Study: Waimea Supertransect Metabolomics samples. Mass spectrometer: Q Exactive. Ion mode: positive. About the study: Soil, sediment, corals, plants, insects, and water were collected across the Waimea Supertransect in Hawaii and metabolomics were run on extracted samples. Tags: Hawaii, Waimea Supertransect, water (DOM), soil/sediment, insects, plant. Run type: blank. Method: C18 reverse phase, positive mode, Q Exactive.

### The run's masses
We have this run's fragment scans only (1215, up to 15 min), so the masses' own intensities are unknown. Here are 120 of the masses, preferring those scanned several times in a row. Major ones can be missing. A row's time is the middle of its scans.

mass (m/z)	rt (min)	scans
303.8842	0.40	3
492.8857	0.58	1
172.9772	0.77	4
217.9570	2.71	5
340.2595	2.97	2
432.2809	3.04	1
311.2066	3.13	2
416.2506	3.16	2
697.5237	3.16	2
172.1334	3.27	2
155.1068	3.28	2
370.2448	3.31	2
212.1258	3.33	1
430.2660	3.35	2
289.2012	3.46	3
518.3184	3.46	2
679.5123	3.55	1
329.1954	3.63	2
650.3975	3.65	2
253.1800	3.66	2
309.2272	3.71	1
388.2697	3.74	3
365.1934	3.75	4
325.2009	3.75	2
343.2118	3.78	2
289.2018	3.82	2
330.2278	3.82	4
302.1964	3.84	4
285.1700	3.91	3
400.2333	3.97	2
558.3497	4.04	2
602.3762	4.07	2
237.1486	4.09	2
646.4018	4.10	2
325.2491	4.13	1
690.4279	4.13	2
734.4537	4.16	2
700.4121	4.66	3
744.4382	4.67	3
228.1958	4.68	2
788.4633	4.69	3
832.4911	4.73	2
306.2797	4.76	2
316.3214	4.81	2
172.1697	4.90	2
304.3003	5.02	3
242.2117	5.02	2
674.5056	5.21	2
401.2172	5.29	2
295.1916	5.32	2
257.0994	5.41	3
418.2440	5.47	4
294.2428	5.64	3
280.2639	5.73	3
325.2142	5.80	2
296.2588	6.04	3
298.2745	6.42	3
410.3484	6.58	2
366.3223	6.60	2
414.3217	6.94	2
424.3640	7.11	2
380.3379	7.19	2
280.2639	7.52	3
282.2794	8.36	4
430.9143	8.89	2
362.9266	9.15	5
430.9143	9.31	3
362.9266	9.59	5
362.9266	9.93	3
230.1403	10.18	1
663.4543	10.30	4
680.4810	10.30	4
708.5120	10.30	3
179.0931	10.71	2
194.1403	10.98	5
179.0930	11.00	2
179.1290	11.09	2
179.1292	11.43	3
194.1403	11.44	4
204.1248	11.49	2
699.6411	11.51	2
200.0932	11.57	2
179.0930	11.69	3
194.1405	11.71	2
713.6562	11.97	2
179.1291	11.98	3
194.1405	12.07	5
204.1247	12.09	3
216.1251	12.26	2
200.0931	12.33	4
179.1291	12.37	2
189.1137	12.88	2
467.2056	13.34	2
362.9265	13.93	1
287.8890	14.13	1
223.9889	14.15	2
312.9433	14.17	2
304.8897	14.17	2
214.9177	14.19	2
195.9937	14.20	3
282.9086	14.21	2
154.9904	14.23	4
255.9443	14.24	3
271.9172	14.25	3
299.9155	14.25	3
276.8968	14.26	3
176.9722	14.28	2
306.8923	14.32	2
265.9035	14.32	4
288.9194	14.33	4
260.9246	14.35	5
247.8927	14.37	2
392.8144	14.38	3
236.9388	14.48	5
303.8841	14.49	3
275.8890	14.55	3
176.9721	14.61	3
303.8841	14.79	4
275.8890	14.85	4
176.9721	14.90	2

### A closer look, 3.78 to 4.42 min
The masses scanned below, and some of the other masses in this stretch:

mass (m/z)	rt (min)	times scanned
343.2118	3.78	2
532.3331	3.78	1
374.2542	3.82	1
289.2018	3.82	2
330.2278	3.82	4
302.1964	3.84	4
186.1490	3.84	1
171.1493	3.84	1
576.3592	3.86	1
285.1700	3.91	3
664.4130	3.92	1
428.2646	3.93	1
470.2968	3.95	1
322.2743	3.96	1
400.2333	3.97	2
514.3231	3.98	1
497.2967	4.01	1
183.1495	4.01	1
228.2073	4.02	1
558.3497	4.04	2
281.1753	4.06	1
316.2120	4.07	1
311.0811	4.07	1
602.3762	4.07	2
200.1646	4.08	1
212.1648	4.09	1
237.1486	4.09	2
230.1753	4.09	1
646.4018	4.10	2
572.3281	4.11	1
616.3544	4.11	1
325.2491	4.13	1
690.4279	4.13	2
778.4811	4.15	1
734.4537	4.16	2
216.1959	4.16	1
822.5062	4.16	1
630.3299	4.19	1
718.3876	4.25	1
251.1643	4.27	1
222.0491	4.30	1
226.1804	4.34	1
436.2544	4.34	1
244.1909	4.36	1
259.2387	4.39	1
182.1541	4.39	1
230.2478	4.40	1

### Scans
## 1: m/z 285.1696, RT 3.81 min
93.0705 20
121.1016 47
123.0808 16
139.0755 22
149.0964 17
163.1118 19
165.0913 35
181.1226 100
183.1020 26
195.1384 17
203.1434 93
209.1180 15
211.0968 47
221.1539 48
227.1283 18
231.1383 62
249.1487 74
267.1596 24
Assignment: Composition C15H25O5+; not identified further.
Peak formulas, by exact mass: m/z 93.0705 C7H9+; m/z 121.1016 C9H13+; m/z 123.0808 C8H11O+; m/z 139.0755 C8H11O2+; m/z 149.0964 C10H13O+; m/z 163.1118 C11H15O+; m/z 165.0913 C10H13O2+; m/z 181.1226 C11H17O2+; m/z 183.1020 C10H15O3+; m/z 195.1384 C12H19O2+; m/z 203.1434 C14H19O+; m/z 209.1180 C12H17O3+; m/z 211.0968 C11H15O4+; m/z 221.1539 C14H21O2+; m/z 227.1283 C12H19O4+; m/z 231.1383 C15H19O2+; m/z 249.1487 C15H21O3+; m/z 267.1596 C15H23O4+

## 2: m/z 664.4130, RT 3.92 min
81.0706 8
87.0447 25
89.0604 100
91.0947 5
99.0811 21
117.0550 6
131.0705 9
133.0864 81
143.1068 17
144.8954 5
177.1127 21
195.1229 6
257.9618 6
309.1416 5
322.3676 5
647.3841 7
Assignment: C29H62NO15+; most likely C29H58O15 as [M+NH4]+. No structure assigned.
Peak formulas, by exact mass: m/z 81.0706 C6H9+; m/z 87.0447 C4H7O2+; m/z 89.0604 C4H9O2+; m/z 99.0811 C6H11O+; m/z 117.0550 C5H9O3+; m/z 131.0705 C6H11O3+; m/z 133.0864 C6H13O3+; m/z 143.1068 C8H15O2+; m/z 177.1127 C8H17O4+; m/z 195.1229 C8H19O5+

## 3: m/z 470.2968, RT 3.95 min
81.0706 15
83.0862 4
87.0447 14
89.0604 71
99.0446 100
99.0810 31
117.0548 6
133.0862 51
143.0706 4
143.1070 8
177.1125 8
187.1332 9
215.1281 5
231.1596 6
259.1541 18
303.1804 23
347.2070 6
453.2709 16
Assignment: C21H44NO10+; most likely C21H40O10 as [M+NH4]+. No structure assigned.
Peak formulas, by exact mass: m/z 81.0706 C6H9+; m/z 83.0862 C6H11+; m/z 87.0447 C4H7O2+; m/z 89.0604 C4H9O2+; m/z 99.0446 C5H7O2+; m/z 99.0810 C6H11O+; m/z 117.0548 C5H9O3+; m/z 133.0862 C6H13O3+; m/z 143.1070 C8H15O2+; m/z 177.1125 C8H17O4+; m/z 187.1332 C10H19O3+; m/z 215.1281 C11H19O4+; m/z 231.1596 C12H23O4+; m/z 453.2709 C21H41O10+

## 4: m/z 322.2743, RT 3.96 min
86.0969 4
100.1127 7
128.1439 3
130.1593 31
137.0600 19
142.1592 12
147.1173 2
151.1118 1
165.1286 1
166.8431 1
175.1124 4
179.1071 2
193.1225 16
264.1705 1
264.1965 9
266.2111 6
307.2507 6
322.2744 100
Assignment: Composition C20H36NO2+; not identified further.
Peak formulas, by exact mass: m/z 86.0969 C5H12N+; m/z 100.1127 C6H14N+; m/z 128.1439 C8H18N+; m/z 130.1593 C8H20N+; m/z 137.0600 C8H9O2+; m/z 142.1592 C9H20N+; m/z 147.1173 C11H15+; m/z 175.1124 C12H15O+; m/z 179.1071 C11H15O2+; m/z 193.1225 C12H17O2+; m/z 264.1965 C16H26NO2+; m/z 307.2507 C19H33NO2+•; m/z 322.2744 C20H36NO2+ (precursor)

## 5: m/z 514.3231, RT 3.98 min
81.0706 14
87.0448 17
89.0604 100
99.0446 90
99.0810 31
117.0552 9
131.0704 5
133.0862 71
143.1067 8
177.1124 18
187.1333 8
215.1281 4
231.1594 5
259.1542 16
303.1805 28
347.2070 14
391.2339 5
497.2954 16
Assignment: C23H48NO11+; most likely C23H44O11 as [M+NH4]+. No structure assigned.
Peak formulas, by exact mass: m/z 81.0706 C6H9+; m/z 87.0448 C4H7O2+; m/z 89.0604 C4H9O2+; m/z 99.0446 C5H7O2+; m/z 99.0810 C6H11O+; m/z 117.0552 C5H9O3+; m/z 131.0704 C6H11O3+; m/z 133.0862 C6H13O3+; m/z 143.1067 C8H15O2+; m/z 177.1124 C8H17O4+; m/z 187.1333 C10H19O3+; m/z 215.1281 C11H19O4+; m/z 231.1594 C12H23O4+; m/z 259.1542 C13H23O5+; m/z 497.2954 C23H45O11+

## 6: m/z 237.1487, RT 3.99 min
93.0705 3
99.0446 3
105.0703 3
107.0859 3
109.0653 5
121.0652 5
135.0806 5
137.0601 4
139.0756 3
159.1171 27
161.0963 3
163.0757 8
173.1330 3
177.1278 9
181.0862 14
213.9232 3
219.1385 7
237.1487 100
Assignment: Composition C14H21O3+; not identified further.
Peak formulas, by exact mass: m/z 93.0705 C7H9+; m/z 99.0446 C5H7O2+; m/z 105.0703 C8H9+; m/z 107.0859 C8H11+; m/z 109.0653 C7H9O+; m/z 121.0652 C8H9O+; m/z 135.0806 C9H11O+; m/z 137.0601 C8H9O2+; m/z 139.0756 C8H11O2+; m/z 159.1171 C12H15+; m/z 161.0963 C11H13O+; m/z 163.0757 C10H11O2+; m/z 173.1330 C13H17+; m/z 177.1278 C12H17O+; m/z 181.0862 C10H13O3+; m/z 219.1385 C14H19O2+; m/z 237.1487 C14H21O3+ (precursor)

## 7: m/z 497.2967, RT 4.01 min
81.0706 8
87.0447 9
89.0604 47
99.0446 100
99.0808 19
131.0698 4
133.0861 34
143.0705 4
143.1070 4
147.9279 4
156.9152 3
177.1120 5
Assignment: Appears at about the same time as scan 5, and together they fit one molecule, C23H44O11, as [M+NH4]+ there and [M+H]+ here. The ion is then C23H45O11+.
Peak formulas, by exact mass: m/z 81.0706 C6H9+; m/z 87.0447 C4H7O2+; m/z 89.0604 C4H9O2+; m/z 99.0446 C5H7O2+; m/z 99.0808 C6H11O+; m/z 133.0861 C6H13O3+; m/z 143.0705 C7H11O3+; m/z 143.1070 C8H15O2+; m/z 177.1120 C8H17O4+

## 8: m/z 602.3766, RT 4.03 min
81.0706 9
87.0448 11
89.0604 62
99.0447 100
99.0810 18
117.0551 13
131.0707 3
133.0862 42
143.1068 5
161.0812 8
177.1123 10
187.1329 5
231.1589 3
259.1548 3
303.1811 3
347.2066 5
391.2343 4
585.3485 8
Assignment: C27H56NO13+; most likely C27H52O13 as [M+NH4]+. No structure assigned.
Peak formulas, by exact mass: m/z 81.0706 C6H9+; m/z 87.0448 C4H7O2+; m/z 89.0604 C4H9O2+; m/z 99.0447 C5H7O2+; m/z 99.0810 C6H11O+; m/z 117.0551 C5H9O3+; m/z 133.0862 C6H13O3+; m/z 143.1068 C8H15O2+; m/z 161.0812 C7H13O4+; m/z 177.1123 C8H17O4+; m/z 187.1329 C10H19O3+; m/z 585.3485 C27H53O13+

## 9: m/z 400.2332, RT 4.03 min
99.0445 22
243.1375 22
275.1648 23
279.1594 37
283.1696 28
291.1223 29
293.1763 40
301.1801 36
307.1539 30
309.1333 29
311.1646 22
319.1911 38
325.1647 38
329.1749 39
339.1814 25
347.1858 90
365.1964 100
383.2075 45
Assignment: C20H34NO7+; most likely C20H30O7 as [M+NH4]+. No structure assigned. This scan alone may not settle the call.
Peak formulas, by exact mass: m/z 99.0445 C5H7O2+; m/z 275.1648 C17H23O3+; m/z 279.1594 C16H23O4+; m/z 283.1696 C19H23O2+; m/z 293.1763 C17H25O4+; m/z 301.1801 C19H25O3+; m/z 307.1539 C17H23O5+; m/z 311.1646 C20H23O3+; m/z 319.1911 C19H27O4+; m/z 325.1647 C17H25O6+; m/z 329.1749 C20H25O4+; m/z 339.1814 C18H27O6+; m/z 347.1858 C20H27O5+; m/z 365.1964 C20H29O6+; m/z 383.2075 C20H31O7+

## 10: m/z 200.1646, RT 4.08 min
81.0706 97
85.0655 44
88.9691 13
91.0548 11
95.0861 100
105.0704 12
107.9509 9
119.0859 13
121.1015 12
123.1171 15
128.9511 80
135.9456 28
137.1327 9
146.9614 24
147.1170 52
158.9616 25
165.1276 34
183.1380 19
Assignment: Composition C11H22NO2+; not identified further.
Peak formulas, by exact mass: m/z 81.0706 C6H9+; m/z 85.0655 C5H9O+; m/z 91.0548 C7H7+; m/z 95.0861 C7H11+; m/z 105.0704 C8H9+; m/z 119.0859 C9H11+; m/z 121.1015 C9H13+; m/z 123.1171 C9H15+; m/z 137.1327 C10H17+; m/z 147.1170 C11H15+; m/z 165.1276 C11H17O+; m/z 183.1380 C11H19O2+

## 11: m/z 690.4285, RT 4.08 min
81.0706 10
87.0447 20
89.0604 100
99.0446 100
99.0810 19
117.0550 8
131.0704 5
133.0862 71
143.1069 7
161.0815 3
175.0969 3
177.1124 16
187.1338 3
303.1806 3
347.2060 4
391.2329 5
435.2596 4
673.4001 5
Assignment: C31H64NO15+; most likely C31H60O15 as [M+NH4]+. No structure assigned. Likely class: Organooxygen compounds.
Peak formulas, by exact mass: m/z 81.0706 C6H9+; m/z 87.0447 C4H7O2+; m/z 89.0604 C4H9O2+; m/z 99.0446 C5H7O2+; m/z 99.0810 C6H11O+; m/z 117.0550 C5H9O3+; m/z 131.0704 C6H11O3+; m/z 133.0862 C6H13O3+; m/z 143.1069 C8H15O2+; m/z 177.1124 C8H17O4+; m/z 673.4001 C31H61O15+
Possible structures for C31H60O15 [M+NH4]+ (probability): C#CCOCCOCCOCCOCCOCCOCCOCCOCCOCCOCCOCCOCCOCCOCCO: 0.19; C=CC(=O)OCCOCCOCCOCCOCCOCCOCCOCCOCCOCCOCCOCCOCCOCC: 0.06; none of these: 0.75

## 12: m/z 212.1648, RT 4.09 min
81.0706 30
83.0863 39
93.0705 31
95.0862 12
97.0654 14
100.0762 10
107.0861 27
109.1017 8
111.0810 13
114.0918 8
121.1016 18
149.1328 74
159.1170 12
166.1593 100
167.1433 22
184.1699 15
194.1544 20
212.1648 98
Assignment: Composition C12H22NO2+; not identified further.
Peak formulas, by exact mass: m/z 81.0706 C6H9+; m/z 83.0863 C6H11+; m/z 93.0705 C7H9+; m/z 95.0862 C7H11+; m/z 97.0654 C6H9O+; m/z 100.0762 C5H10NO+; m/z 107.0861 C8H11+; m/z 109.1017 C8H13+; m/z 111.0810 C7H11O+; m/z 114.0918 C6H12NO+; m/z 121.1016 C9H13+; m/z 149.1328 C11H17+; m/z 159.1170 C12H15+; m/z 166.1593 C11H20N+; m/z 167.1433 C11H19O+; m/z 184.1699 C11H22NO+; m/z 194.1544 C12H20NO+; m/z 212.1648 C12H22NO2+ (precursor)

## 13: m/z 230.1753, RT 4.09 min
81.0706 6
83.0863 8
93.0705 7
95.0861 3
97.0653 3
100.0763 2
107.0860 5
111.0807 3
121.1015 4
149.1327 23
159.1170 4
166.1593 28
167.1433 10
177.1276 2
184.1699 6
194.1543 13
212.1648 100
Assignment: C12H24NO3+; most likely C12H23NO3 as [M+H]+. No structure assigned. Likely class: Fatty Acyls.
Peak formulas, by exact mass: m/z 81.0706 C6H9+; m/z 83.0863 C6H11+; m/z 93.0705 C7H9+; m/z 107.0860 C8H11+; m/z 121.1015 C9H13+; m/z 149.1327 C11H17+; m/z 166.1593 C11H20N+; m/z 167.1433 C11H19O+; m/z 184.1699 C11H22NO+; m/z 194.1543 C12H20NO+; m/z 212.1648 C12H22NO2+
Possible structures for C12H23NO3 [M+H]+ (probability): 12-amino-12-oxododecanoic acid, NC(=O)CCCCCCCCCCC(=O)O (in silico): 0.21; none of these: 0.79

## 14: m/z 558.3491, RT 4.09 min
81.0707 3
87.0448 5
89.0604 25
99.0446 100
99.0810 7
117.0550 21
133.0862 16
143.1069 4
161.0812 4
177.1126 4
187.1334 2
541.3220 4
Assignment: C25H52NO12+; most likely C25H48O12 as [M+NH4]+. No structure assigned.
Peak formulas, by exact mass: m/z 87.0448 C4H7O2+; m/z 89.0604 C4H9O2+; m/z 99.0446 C5H7O2+; m/z 99.0810 C6H11O+; m/z 117.0550 C5H9O3+; m/z 133.0862 C6H13O3+; m/z 143.1069 C8H15O2+; m/z 161.0812 C7H13O4+

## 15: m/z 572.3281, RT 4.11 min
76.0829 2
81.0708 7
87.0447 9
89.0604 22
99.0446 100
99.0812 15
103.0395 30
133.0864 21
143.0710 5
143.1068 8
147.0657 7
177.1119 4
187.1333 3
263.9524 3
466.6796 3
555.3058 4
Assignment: C25H50NO13+; most likely C25H46O13 as [M+NH4]+. No structure assigned. Likely class: Carboxylic acids and derivatives.
Peak formulas, by exact mass: m/z 81.0708 C6H9+; m/z 87.0447 C4H7O2+; m/z 89.0604 C4H9O2+; m/z 99.0446 C5H7O2+; m/z 99.0812 C6H11O+; m/z 103.0395 C4H7O3+; m/z 133.0864 C6H13O3+; m/z 143.0710 C7H11O3+; m/z 143.1068 C8H15O2+; m/z 147.0657 C6H11O4+

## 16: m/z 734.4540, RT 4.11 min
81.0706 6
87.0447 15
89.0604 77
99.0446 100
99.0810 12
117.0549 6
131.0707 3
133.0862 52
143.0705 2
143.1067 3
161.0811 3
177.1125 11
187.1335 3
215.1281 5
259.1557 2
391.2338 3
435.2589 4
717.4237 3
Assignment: C33H68NO16+; most likely C33H64O16 as [M+NH4]+. No structure assigned.
Peak formulas, by exact mass: m/z 81.0706 C6H9+; m/z 87.0447 C4H7O2+; m/z 89.0604 C4H9O2+; m/z 99.0446 C5H7O2+; m/z 99.0810 C6H11O+; m/z 117.0549 C5H9O3+; m/z 133.0862 C6H13O3+; m/z 177.1125 C8H17O4+; m/z 215.1281 C11H19O4+

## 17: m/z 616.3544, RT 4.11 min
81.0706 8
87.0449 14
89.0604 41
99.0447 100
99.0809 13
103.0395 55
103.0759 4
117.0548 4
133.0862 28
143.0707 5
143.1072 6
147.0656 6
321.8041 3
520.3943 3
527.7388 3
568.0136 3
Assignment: C27H54NO14+; most likely C27H50O14 as [M+NH4]+. No structure assigned. Likely class: Carboxylic acids and derivatives.
Peak formulas, by exact mass: m/z 81.0706 C6H9+; m/z 87.0449 C4H7O2+; m/z 89.0604 C4H9O2+; m/z 99.0447 C5H7O2+; m/z 99.0809 C6H11O+; m/z 103.0395 C4H7O3+; m/z 133.0862 C6H13O3+; m/z 143.0707 C7H11O3+; m/z 143.1072 C8H15O2+; m/z 147.0656 C6H11O4+

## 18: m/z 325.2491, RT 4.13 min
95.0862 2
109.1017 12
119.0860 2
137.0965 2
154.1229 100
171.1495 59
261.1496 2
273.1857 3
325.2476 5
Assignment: C18H33N2O3+; most likely C18H32N2O3 as [M+H]+. No structure assigned.
Peak formulas, by exact mass: m/z 109.1017 C8H13+; m/z 154.1229 C9H16NO+; m/z 171.1495 C9H19N2O+; m/z 325.2476 C18H33N2O3+ (precursor)

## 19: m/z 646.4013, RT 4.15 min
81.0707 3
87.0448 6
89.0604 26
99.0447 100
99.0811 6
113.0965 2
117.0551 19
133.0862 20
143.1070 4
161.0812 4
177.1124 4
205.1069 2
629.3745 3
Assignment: C29H60NO14+; most likely C29H56O14 as [M+NH4]+. No structure assigned. Likely class: Carboxylic acids and derivatives.
Peak formulas, by exact mass: m/z 87.0448 C4H7O2+; m/z 89.0604 C4H9O2+; m/z 99.0447 C5H7O2+; m/z 99.0811 C6H11O+; m/z 117.0551 C5H9O3+; m/z 133.0862 C6H13O3+; m/z 143.1070 C8H15O2+; m/z 161.0812 C7H13O4+
Possible structures for C29H56O14 [M+NH4]+ (probability): C#CCOCCOCCOCCOCCOCCOCCOCCOCCOCCOCCOCCOCCOCCO: 0.21; none of these: 0.79

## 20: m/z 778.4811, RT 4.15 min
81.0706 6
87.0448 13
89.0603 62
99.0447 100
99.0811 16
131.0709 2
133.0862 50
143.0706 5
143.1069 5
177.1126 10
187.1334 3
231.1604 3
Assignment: C35H72NO17+; most likely C35H68O17 as [M+NH4]+. No structure assigned.
Peak formulas, by exact mass: m/z 81.0706 C6H9+; m/z 87.0448 C4H7O2+; m/z 89.0603 C4H9O2+; m/z 99.0447 C5H7O2+; m/z 99.0811 C6H11O+; m/z 133.0862 C6H13O3+; m/z 143.0706 C7H11O3+; m/z 143.1069 C8H15O2+; m/z 177.1126 C8H17O4+
Possible structures for C35H68O17 [M+NH4]+ (probability): C#CCOCCOCCOCCOCCOCCOCCOCCOCCOCCOCCOCCOCCOCCOCCOCCOCCO: 0.16; none of these: 0.84

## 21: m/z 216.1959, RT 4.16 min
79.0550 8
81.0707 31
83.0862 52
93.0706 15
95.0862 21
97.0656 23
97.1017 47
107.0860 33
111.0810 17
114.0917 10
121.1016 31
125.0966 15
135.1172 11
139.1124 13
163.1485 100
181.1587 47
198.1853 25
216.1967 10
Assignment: Composition C12H26NO2+; not identified further.
Peak formulas, by exact mass: m/z 79.0550 C6H7+; m/z 81.0707 C6H9+; m/z 83.0862 C6H11+; m/z 93.0706 C7H9+; m/z 95.0862 C7H11+; m/z 97.0656 C6H9O+; m/z 97.1017 C7H13+; m/z 107.0860 C8H11+; m/z 111.0810 C7H11O+; m/z 114.0917 C6H12NO+; m/z 121.1016 C9H13+; m/z 135.1172 C10H15+; m/z 139.1124 C9H15O+; m/z 163.1485 C12H19+; m/z 181.1587 C12H21O+; m/z 198.1853 C12H24NO+; m/z 216.1967 C12H26NO2+ (precursor)

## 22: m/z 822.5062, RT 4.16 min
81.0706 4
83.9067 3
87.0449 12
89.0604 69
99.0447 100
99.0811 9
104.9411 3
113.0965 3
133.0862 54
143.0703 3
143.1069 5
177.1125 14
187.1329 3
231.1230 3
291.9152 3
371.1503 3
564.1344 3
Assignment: C37H76NO18+; most likely C37H72O18 as [M+NH4]+. No structure assigned.
Peak formulas, by exact mass: m/z 81.0706 C6H9+; m/z 87.0449 C4H7O2+; m/z 89.0604 C4H9O2+; m/z 99.0447 C5H7O2+; m/z 99.0811 C6H11O+; m/z 133.0862 C6H13O3+; m/z 143.1069 C8H15O2+; m/z 177.1125 C8H17O4+

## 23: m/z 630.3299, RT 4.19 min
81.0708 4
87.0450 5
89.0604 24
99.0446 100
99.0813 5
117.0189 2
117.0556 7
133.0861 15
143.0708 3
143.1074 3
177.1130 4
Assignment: Candidate ion formulas, none certain: C34H48NO10+ 0.23; C31H52NO10S+ 0.15. Fragments with one fitting formula: 117.0556 C5H9O3+, 99.0446 C5H7O2+, 89.0604 C4H9O2+.

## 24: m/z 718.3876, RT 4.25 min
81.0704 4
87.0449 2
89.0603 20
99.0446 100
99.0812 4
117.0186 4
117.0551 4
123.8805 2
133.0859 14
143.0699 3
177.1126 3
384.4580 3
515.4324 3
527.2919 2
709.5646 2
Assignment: Fragments with one fitting formula: 99.0446 C5H7O2+, 89.0603 C4H9O2+.

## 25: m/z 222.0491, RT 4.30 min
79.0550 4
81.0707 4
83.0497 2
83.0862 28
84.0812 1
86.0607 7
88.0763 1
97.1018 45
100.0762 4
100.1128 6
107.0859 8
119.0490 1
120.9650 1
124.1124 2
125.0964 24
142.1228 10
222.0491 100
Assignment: [M+H]+ of C8H16BrNO; best candidate, uncertain: 8-bromooctanamide, NC(=O)CCCCCCCBr. Likely class: Fatty Acyls.
Peak formulas, by exact mass: m/z 79.0550 C6H7+; m/z 81.0707 C6H9+; m/z 83.0862 C6H11+; m/z 86.0607 C4H8NO+; m/z 97.1018 C7H13+; m/z 100.0762 C5H10NO+; m/z 100.1128 C6H14N+; m/z 107.0859 C8H11+; m/z 142.1228 C8H16NO+; m/z 222.0491 C8H17BrNO+ (precursor)
Possible structures for C8H16BrNO [M+H]+ (probability): 8-bromooctanamide, NC(=O)CCCCCCCBr: 0.51; none of these: 0.49

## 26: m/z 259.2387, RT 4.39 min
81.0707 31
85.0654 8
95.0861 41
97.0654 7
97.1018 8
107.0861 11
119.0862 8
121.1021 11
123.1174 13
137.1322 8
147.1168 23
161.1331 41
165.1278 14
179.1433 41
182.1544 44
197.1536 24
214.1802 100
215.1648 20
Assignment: Candidate ion formulas, none certain: C14H31N2O2+ 0.09. Fragments with one fitting formula: 123.1174 C9H15+, 97.1018 C7H13+, 95.0861 C7H11+, 85.0654 C5H9O+, 81.0707 C6H9+.

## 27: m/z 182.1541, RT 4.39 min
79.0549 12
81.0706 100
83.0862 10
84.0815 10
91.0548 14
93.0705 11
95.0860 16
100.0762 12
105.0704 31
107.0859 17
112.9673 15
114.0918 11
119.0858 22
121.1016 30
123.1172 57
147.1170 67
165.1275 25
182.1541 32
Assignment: Composition C11H20NO+; not identified further.
Peak formulas, by exact mass: m/z 79.0549 C6H7+; m/z 81.0706 C6H9+; m/z 83.0862 C6H11+; m/z 84.0815 C5H10N+; m/z 91.0548 C7H7+; m/z 93.0705 C7H9+; m/z 95.0860 C7H11+; m/z 100.0762 C5H10NO+; m/z 105.0704 C8H9+; m/z 107.0859 C8H11+; m/z 114.0918 C6H12NO+; m/z 119.0858 C9H11+; m/z 121.1016 C9H13+; m/z 123.1172 C9H15+; m/z 147.1170 C11H15+; m/z 165.1275 C11H17O+; m/z 182.1541 C11H20NO+ (precursor)

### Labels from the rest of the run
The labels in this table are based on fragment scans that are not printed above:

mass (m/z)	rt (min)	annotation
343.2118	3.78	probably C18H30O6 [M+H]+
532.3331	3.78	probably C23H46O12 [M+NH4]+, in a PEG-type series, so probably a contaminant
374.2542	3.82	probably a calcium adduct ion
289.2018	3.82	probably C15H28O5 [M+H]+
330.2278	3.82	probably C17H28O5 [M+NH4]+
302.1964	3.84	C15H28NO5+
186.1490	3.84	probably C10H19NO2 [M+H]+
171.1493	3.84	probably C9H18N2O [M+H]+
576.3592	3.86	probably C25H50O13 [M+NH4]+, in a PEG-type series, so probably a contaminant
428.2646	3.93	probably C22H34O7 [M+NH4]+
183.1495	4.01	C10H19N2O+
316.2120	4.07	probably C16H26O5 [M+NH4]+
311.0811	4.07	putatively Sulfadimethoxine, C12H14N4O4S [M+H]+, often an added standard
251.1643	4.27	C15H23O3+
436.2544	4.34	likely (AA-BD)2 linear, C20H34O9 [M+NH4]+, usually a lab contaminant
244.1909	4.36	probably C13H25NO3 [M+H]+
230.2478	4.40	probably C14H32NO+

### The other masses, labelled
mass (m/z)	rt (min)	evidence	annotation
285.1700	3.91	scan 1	C15H25O5+
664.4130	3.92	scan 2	probably C29H58O15 [M+NH4]+
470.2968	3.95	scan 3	probably C21H40O10 [M+NH4]+, in a PEG-type series, so probably a contaminant
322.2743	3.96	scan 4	C20H36NO2+
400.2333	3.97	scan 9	probably C20H30O7 [M+NH4]+
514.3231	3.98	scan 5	probably C23H44O11 [M+NH4]+, in a PEG-type series, so probably a contaminant
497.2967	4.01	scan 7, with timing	probably [M+H]+ of the molecule that gives 514.3231 (C23H44O11), in a PEG-type series, so probably a contaminant
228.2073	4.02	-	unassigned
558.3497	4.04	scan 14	probably C25H48O12 [M+NH4]+, in a PEG-type series, so probably a contaminant
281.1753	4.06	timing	probably [M+H-H2O]+ of the molecule that gives 316.2120 (C16H26O5)
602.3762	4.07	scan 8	probably C27H52O13 [M+NH4]+, in a PEG-type series, so probably a contaminant
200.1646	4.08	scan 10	C11H22NO2+
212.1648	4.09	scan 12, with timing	probably [M+H-H2O]+ of the molecule that gives 230.1753 (C12H23NO3)
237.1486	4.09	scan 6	C14H21O3+
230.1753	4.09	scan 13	probably C12H23NO3 [M+H]+
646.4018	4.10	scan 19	probably C29H56O14 [M+NH4]+, in a PEG-type series, so probably a contaminant
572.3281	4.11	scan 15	probably C25H46O13 [M+NH4]+
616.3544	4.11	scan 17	probably C27H50O14 [M+NH4]+
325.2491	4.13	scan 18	probably C18H32N2O3 [M+H]+
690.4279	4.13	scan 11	probably C31H60O15 [M+NH4]+, in a PEG-type series, so probably a contaminant
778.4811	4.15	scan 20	probably C35H68O17 [M+NH4]+, in a PEG-type series, so probably a contaminant
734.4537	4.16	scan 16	probably C33H64O16 [M+NH4]+, in a PEG-type series, so probably a contaminant
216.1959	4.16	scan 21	C12H26NO2+
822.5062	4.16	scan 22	probably C37H72O18 [M+NH4]+, in a PEG-type series, so probably a contaminant
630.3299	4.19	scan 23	unassigned
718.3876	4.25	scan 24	unassigned
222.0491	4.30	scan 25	tentatively 8-bromooctanamide, C8H16BrNO [M+H]+
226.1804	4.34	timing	probably [M+H-H2O]+ of the molecule that gives 244.1909 (C13H25NO3)
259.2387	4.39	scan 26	unassigned
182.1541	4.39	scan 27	C11H20NO+

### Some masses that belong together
- At 3.98 min, 2 masses probably come from one molecule, C23H44O11, in a PEG-type series, so probably a contaminant: 514.3231 [M+NH4]+ and 497.2967 [M+H]+.
- At 4.07 min, 2 masses probably come from one molecule, C16H26O5: 316.2120 [M+NH4]+ and 281.1753 [M+H-H2O]+.
- At 4.09 min, 2 masses probably come from one molecule, C12H23NO3: 230.1753 [M+H]+ and 212.1648 [M+H-H2O]+.
- At 4.36 min, 2 masses probably come from one molecule, C13H25NO3: 244.1909 [M+H]+ and 226.1804 [M+H-H2O]+.